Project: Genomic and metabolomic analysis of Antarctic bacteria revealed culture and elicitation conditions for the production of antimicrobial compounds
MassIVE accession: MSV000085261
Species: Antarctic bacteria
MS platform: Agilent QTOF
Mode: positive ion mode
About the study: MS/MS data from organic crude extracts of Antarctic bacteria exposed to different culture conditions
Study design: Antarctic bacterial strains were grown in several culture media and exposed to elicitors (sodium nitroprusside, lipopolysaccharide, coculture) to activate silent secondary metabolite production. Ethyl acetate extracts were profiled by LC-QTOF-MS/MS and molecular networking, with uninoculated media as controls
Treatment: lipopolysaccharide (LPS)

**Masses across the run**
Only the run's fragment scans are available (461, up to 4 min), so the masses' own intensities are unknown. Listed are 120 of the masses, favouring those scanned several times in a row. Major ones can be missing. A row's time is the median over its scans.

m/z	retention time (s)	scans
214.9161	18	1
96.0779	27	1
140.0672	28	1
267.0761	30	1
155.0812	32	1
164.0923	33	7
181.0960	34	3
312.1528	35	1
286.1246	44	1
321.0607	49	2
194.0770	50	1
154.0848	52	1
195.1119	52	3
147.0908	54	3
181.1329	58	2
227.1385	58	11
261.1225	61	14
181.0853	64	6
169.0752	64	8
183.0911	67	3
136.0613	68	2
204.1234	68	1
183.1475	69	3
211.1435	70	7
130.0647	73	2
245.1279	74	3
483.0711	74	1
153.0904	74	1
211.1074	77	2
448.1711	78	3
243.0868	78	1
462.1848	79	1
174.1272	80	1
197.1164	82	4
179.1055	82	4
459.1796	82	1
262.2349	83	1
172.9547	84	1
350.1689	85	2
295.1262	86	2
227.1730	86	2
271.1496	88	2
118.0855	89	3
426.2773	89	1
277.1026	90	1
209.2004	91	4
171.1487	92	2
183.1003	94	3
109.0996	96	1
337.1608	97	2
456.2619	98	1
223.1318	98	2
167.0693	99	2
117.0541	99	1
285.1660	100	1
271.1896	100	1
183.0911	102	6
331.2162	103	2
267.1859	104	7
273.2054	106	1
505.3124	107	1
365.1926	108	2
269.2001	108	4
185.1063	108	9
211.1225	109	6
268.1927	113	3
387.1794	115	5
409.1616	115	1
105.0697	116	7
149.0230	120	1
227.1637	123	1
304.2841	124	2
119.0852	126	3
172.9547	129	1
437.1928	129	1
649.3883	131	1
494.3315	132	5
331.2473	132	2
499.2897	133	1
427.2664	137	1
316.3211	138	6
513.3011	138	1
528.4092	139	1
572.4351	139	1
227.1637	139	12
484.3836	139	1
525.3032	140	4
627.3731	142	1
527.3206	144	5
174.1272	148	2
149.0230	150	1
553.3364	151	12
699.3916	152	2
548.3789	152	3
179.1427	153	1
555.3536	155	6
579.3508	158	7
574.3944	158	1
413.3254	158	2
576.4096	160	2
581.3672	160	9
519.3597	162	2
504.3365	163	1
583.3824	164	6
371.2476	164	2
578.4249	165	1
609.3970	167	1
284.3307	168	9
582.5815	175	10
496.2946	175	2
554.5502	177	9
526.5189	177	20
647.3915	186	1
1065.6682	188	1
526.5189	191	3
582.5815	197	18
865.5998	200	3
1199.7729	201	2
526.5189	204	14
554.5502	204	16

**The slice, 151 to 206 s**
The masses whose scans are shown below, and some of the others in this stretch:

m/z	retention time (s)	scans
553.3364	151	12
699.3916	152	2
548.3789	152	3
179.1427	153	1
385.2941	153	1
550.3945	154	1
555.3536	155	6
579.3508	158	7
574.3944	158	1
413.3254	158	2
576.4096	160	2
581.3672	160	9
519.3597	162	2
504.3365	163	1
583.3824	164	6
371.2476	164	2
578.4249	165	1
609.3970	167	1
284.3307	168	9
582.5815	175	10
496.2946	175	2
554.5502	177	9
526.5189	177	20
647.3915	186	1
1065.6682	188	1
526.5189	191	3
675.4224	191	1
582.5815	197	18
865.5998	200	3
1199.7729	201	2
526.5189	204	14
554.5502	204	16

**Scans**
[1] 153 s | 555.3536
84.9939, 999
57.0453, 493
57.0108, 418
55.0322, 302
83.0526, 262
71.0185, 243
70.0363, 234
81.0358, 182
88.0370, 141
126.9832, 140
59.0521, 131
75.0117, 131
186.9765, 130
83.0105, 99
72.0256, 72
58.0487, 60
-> Tentative composition C28H52NaO9+. Another ion of the same compound would help confirm this. Some main peaks are unassigned, so the spectrum may be mixed.

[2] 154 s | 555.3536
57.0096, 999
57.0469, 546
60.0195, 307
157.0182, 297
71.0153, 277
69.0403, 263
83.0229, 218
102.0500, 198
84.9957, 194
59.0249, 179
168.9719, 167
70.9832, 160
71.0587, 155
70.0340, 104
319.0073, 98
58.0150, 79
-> Tentative composition C28H52NaO9+. Another ion of the same compound would help confirm this. Some main peaks are unassigned, so the spectrum may be mixed.

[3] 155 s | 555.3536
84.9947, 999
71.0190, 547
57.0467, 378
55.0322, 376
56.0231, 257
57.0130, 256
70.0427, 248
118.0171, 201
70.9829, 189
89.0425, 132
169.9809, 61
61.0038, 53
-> Tentative composition C28H52NaO9+. Another ion of the same compound would help confirm this. Some main peaks are unassigned, so the spectrum may be mixed.

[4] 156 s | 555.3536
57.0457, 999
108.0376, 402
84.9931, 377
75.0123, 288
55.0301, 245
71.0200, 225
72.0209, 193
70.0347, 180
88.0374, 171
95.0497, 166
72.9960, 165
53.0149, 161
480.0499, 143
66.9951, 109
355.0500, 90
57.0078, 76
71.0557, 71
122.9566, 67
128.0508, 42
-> The ion is C28H52NaO9+. Another ion of the same compound would help confirm this. Some main peaks are unassigned, so the spectrum may be mixed.

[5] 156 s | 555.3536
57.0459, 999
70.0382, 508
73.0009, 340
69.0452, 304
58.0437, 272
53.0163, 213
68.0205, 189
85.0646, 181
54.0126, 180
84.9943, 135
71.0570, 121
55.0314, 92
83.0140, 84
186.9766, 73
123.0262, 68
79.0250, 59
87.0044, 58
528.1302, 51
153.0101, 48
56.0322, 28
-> The ion is C28H52NaO9+. Another ion of the same compound would help confirm this. Some main peaks are unassigned, so the spectrum may be mixed.

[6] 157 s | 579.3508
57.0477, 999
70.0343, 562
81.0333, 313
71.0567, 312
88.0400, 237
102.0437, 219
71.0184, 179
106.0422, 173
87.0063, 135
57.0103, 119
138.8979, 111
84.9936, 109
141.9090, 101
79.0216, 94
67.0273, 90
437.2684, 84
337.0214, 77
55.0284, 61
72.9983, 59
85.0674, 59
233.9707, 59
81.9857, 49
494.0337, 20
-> Tentative composition C32H51O9+. This scan alone may not settle the call. Some main peaks are unassigned, so the spectrum may be mixed.

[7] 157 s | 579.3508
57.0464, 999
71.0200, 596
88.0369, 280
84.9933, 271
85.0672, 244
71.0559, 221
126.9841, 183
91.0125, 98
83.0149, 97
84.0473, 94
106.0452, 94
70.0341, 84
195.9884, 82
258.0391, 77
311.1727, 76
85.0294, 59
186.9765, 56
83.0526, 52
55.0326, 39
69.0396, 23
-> Tentative composition C32H51O9+. This scan alone may not settle the call. Some main peaks are unassigned, so the spectrum may be mixed.

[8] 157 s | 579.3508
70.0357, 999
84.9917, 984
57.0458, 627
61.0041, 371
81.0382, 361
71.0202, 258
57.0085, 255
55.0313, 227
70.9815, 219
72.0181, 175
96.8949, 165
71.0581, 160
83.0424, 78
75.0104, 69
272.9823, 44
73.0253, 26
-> Tentative composition C32H51O9+. This scan alone may not settle the call. Some main peaks are unassigned, so the spectrum may be mixed.

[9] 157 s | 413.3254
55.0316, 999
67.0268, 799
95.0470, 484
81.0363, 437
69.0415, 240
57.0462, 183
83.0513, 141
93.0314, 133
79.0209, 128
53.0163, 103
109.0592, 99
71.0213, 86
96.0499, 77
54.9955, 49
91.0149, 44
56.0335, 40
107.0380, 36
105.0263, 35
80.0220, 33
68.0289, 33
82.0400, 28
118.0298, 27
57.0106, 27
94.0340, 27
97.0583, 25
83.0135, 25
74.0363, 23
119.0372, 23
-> Tentative composition C24H45O5+. This scan alone may not settle the call. Some main peaks are unassigned, so the spectrum may be mixed.

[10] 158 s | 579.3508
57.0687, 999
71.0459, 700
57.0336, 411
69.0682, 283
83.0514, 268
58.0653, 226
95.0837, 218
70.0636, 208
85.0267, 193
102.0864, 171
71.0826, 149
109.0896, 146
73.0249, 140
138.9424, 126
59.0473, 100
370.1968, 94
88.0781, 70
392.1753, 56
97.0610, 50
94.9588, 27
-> Small ions: 70.0636 C4H8N+, 69.0682 C5H9+, 58.0653 C3H8N+, 57.0687 C4H9+, 57.0336 C3H5O+. No confident formula. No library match.

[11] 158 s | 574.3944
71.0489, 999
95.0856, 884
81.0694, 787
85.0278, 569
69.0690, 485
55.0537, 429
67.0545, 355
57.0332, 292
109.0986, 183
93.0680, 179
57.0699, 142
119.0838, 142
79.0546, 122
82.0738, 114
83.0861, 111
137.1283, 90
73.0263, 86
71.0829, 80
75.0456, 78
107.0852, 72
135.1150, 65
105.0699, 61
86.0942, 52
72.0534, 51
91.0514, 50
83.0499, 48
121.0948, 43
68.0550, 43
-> Small ions: 95.0856 C7H11+, 69.0690 C5H9+, 67.0545 C5H7+, 57.0332 C3H5O+, 55.0537 C4H7+. Candidate ion formulas, none certain: C30H56NO9+ 0.45. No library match.

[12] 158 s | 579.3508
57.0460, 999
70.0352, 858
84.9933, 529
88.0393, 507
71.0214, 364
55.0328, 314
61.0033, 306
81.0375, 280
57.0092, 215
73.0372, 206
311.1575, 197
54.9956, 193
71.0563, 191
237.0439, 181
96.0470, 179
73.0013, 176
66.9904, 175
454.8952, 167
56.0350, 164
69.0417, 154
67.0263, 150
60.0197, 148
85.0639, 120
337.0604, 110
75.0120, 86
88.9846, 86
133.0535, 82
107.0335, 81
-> Tentative composition C32H51O9+. This scan alone may not settle the call. Some main peaks are unassigned, so the spectrum may be mixed.

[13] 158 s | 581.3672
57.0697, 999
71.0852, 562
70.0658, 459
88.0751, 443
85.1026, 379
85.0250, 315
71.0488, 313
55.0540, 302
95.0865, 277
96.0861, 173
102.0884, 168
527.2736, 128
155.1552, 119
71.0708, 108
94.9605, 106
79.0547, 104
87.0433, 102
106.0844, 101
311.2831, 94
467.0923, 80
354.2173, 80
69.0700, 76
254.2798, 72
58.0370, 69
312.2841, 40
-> Small ions: 88.0751 C4H10NO+, 71.0852 C5H11+, 70.0658 C4H8N+, 57.0697 C4H9+, 55.0540 C4H7+. No confident formula. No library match.

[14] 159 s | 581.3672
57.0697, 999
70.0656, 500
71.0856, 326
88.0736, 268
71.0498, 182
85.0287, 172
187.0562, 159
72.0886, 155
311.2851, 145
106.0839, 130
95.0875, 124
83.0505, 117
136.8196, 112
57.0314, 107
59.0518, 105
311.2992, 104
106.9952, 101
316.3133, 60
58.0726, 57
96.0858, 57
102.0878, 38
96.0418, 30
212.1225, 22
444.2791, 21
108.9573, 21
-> Small ions: 85.0287 C4H5O2+, 83.0505 C5H7O+, 71.0856 C5H11+, 70.0656 C4H8N+, 57.0697 C4H9+. No confident formula. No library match.

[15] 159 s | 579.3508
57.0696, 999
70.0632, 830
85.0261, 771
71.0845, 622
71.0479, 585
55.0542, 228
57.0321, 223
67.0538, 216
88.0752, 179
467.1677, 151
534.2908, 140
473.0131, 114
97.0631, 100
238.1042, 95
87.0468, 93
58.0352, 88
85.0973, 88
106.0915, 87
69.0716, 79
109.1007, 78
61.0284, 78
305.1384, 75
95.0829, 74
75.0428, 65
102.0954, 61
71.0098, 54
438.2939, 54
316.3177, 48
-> Neutral losses: C2H7N to 534.2908. Small ions: 88.0752 C4H10NO+, 71.0845 C5H11+, 57.0696 C4H9+, 57.0321 C3H5O+, 55.0542 C4H7+. No confident formula. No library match.

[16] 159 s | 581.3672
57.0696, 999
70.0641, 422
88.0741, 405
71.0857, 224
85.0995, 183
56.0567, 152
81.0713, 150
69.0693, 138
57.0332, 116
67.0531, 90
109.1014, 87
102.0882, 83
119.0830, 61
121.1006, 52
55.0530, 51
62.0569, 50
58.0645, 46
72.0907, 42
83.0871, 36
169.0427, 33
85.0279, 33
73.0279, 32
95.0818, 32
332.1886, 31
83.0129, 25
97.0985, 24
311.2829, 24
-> Small ions: 88.0741 C4H10NO+, 85.0995 C6H13+, 71.0857 C5H11+, 70.0641 C4H8N+, 57.0696 C4H9+. No confident formula. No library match.

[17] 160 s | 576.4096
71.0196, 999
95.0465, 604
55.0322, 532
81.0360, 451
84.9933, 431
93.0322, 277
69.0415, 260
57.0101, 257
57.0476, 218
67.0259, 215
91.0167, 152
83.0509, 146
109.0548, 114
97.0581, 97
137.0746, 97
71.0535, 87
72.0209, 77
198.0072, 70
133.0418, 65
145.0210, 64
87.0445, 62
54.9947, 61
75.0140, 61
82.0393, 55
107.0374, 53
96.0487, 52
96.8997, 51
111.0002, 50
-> Tentative composition C30H58NO9+. This scan alone may not settle the call. Some main peaks are unassigned, so the spectrum may be mixed.

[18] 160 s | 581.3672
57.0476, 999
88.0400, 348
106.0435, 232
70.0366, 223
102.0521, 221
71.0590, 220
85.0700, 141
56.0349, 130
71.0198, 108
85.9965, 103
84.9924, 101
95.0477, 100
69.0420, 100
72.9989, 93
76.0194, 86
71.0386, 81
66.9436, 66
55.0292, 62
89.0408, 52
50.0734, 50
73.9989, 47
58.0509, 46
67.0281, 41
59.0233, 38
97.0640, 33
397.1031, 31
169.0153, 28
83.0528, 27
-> Tentative composition C30H54NaO9+. Another ion of the same compound would help confirm this. Some main peaks are unassigned, so the spectrum may be mixed.

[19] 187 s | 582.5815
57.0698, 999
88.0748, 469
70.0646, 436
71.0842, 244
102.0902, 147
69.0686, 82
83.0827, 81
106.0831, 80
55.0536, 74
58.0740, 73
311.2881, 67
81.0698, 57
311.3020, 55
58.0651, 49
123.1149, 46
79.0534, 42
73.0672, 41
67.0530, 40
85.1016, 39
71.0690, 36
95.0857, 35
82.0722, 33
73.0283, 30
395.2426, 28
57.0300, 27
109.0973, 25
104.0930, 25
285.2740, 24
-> Small ions: 88.0748 C4H10NO+, 71.0842 C5H11+, 70.0646 C4H8N+, 69.0686 C5H9+, 57.0698 C4H9+. Candidate ion formulas, none certain: C37H76NO3+ 0.72. The first would be C37H75NO3 as [M+H]+. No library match.

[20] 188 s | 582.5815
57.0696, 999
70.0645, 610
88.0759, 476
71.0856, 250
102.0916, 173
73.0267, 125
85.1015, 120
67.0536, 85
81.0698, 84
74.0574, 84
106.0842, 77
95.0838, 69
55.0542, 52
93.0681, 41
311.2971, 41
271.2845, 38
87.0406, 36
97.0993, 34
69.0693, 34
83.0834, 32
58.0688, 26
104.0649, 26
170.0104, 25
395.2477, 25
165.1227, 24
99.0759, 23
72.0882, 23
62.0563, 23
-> Candidate ion formulas, none certain: C37H76NO3+ 0.74. The first would be C37H75NO3 as [M+H]+. Assuming C37H76NO3+: fragments: 88.0759 C4H10NO+, 70.0645 C4H8N+, 57.0696 C4H9+. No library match.

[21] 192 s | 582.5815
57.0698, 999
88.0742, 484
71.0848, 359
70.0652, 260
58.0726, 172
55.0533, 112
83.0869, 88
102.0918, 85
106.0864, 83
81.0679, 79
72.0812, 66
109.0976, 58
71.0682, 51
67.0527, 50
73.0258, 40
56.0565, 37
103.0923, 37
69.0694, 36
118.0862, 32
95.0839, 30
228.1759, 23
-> Small ions: 88.0742 C4H10NO+, 71.0848 C5H11+, 70.0652 C4H8N+, 57.0698 C4H9+, 55.0533 C4H7+. Candidate ion formulas, none certain: C37H76NO3+ 0.75. The first would be C37H75NO3 as [M+H]+. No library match.

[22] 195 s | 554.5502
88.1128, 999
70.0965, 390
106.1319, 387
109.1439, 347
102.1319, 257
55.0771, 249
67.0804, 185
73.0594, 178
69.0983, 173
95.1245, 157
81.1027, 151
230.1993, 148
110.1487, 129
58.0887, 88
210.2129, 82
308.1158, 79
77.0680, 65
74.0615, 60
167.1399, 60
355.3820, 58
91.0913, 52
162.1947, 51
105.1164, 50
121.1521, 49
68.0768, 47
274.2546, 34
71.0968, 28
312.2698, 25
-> Tentative composition C35H72NO3+. This scan alone may not settle the call. Some main peaks are unassigned, so the spectrum may be mixed.

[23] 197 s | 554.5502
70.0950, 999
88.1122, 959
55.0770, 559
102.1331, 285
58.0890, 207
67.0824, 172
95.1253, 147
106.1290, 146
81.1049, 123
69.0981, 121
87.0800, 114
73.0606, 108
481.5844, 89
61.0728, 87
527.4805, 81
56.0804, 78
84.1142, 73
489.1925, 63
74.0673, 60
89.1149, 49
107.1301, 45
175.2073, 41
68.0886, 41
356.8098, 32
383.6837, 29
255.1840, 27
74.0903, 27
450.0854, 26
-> Tentative composition C35H72NO3+. This scan alone may not settle the call. Some main peaks are unassigned, so the spectrum may be mixed.

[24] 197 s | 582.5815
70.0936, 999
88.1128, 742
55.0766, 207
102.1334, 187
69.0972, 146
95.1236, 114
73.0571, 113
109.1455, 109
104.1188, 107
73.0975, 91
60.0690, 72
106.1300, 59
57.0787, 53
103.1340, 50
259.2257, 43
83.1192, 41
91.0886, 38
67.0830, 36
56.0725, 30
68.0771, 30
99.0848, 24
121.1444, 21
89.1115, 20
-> Small ions: 104.1188 C4H14N3+, 88.1128 C5H14N+. No confident formula. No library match.

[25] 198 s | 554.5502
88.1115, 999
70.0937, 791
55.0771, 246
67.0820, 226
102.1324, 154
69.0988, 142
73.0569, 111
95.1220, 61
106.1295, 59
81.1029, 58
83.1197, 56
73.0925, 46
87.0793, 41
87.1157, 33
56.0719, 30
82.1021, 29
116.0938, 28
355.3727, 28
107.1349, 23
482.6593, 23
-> Tentative composition C35H72NO3+. This scan alone may not settle the call. Some main peaks are unassigned, so the spectrum may be mixed.

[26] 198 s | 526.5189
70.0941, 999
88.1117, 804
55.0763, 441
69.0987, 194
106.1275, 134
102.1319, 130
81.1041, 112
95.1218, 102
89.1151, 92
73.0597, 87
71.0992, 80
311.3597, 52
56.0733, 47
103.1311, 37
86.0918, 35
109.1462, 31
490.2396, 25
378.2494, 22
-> The ion is C33H68NO3+. This scan alone may not settle the call. Some main peaks are unassigned, so the spectrum may be mixed.

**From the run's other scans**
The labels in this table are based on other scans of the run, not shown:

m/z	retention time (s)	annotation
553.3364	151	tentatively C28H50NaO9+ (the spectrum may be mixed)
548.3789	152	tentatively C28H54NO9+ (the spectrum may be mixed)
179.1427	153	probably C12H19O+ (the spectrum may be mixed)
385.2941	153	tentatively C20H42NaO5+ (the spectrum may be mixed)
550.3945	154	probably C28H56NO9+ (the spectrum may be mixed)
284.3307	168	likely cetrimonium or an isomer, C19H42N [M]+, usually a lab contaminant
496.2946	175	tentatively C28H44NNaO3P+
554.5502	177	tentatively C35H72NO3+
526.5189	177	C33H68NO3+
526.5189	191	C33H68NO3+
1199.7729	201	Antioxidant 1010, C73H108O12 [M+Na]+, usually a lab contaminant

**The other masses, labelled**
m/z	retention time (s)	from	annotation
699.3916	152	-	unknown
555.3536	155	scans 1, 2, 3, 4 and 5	tentatively C28H52NaO9+ (the spectrum may be mixed)
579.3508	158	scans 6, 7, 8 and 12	tentatively C32H51O9+ (the spectrum may be mixed)
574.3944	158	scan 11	unknown
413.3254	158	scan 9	tentatively C24H45O5+ (the spectrum may be mixed)
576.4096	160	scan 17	tentatively C30H58NO9+ (the spectrum may be mixed)
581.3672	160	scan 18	tentatively C30H54NaO9+ (the spectrum may be mixed)
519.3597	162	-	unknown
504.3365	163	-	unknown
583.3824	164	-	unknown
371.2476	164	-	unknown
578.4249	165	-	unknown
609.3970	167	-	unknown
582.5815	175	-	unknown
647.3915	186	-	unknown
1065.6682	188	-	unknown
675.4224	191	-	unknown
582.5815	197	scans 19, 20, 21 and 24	unknown
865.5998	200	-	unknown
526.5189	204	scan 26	probably C33H68NO3+ (the spectrum may be mixed)
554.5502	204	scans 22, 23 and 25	tentatively C35H72NO3+ (the spectrum may be mixed)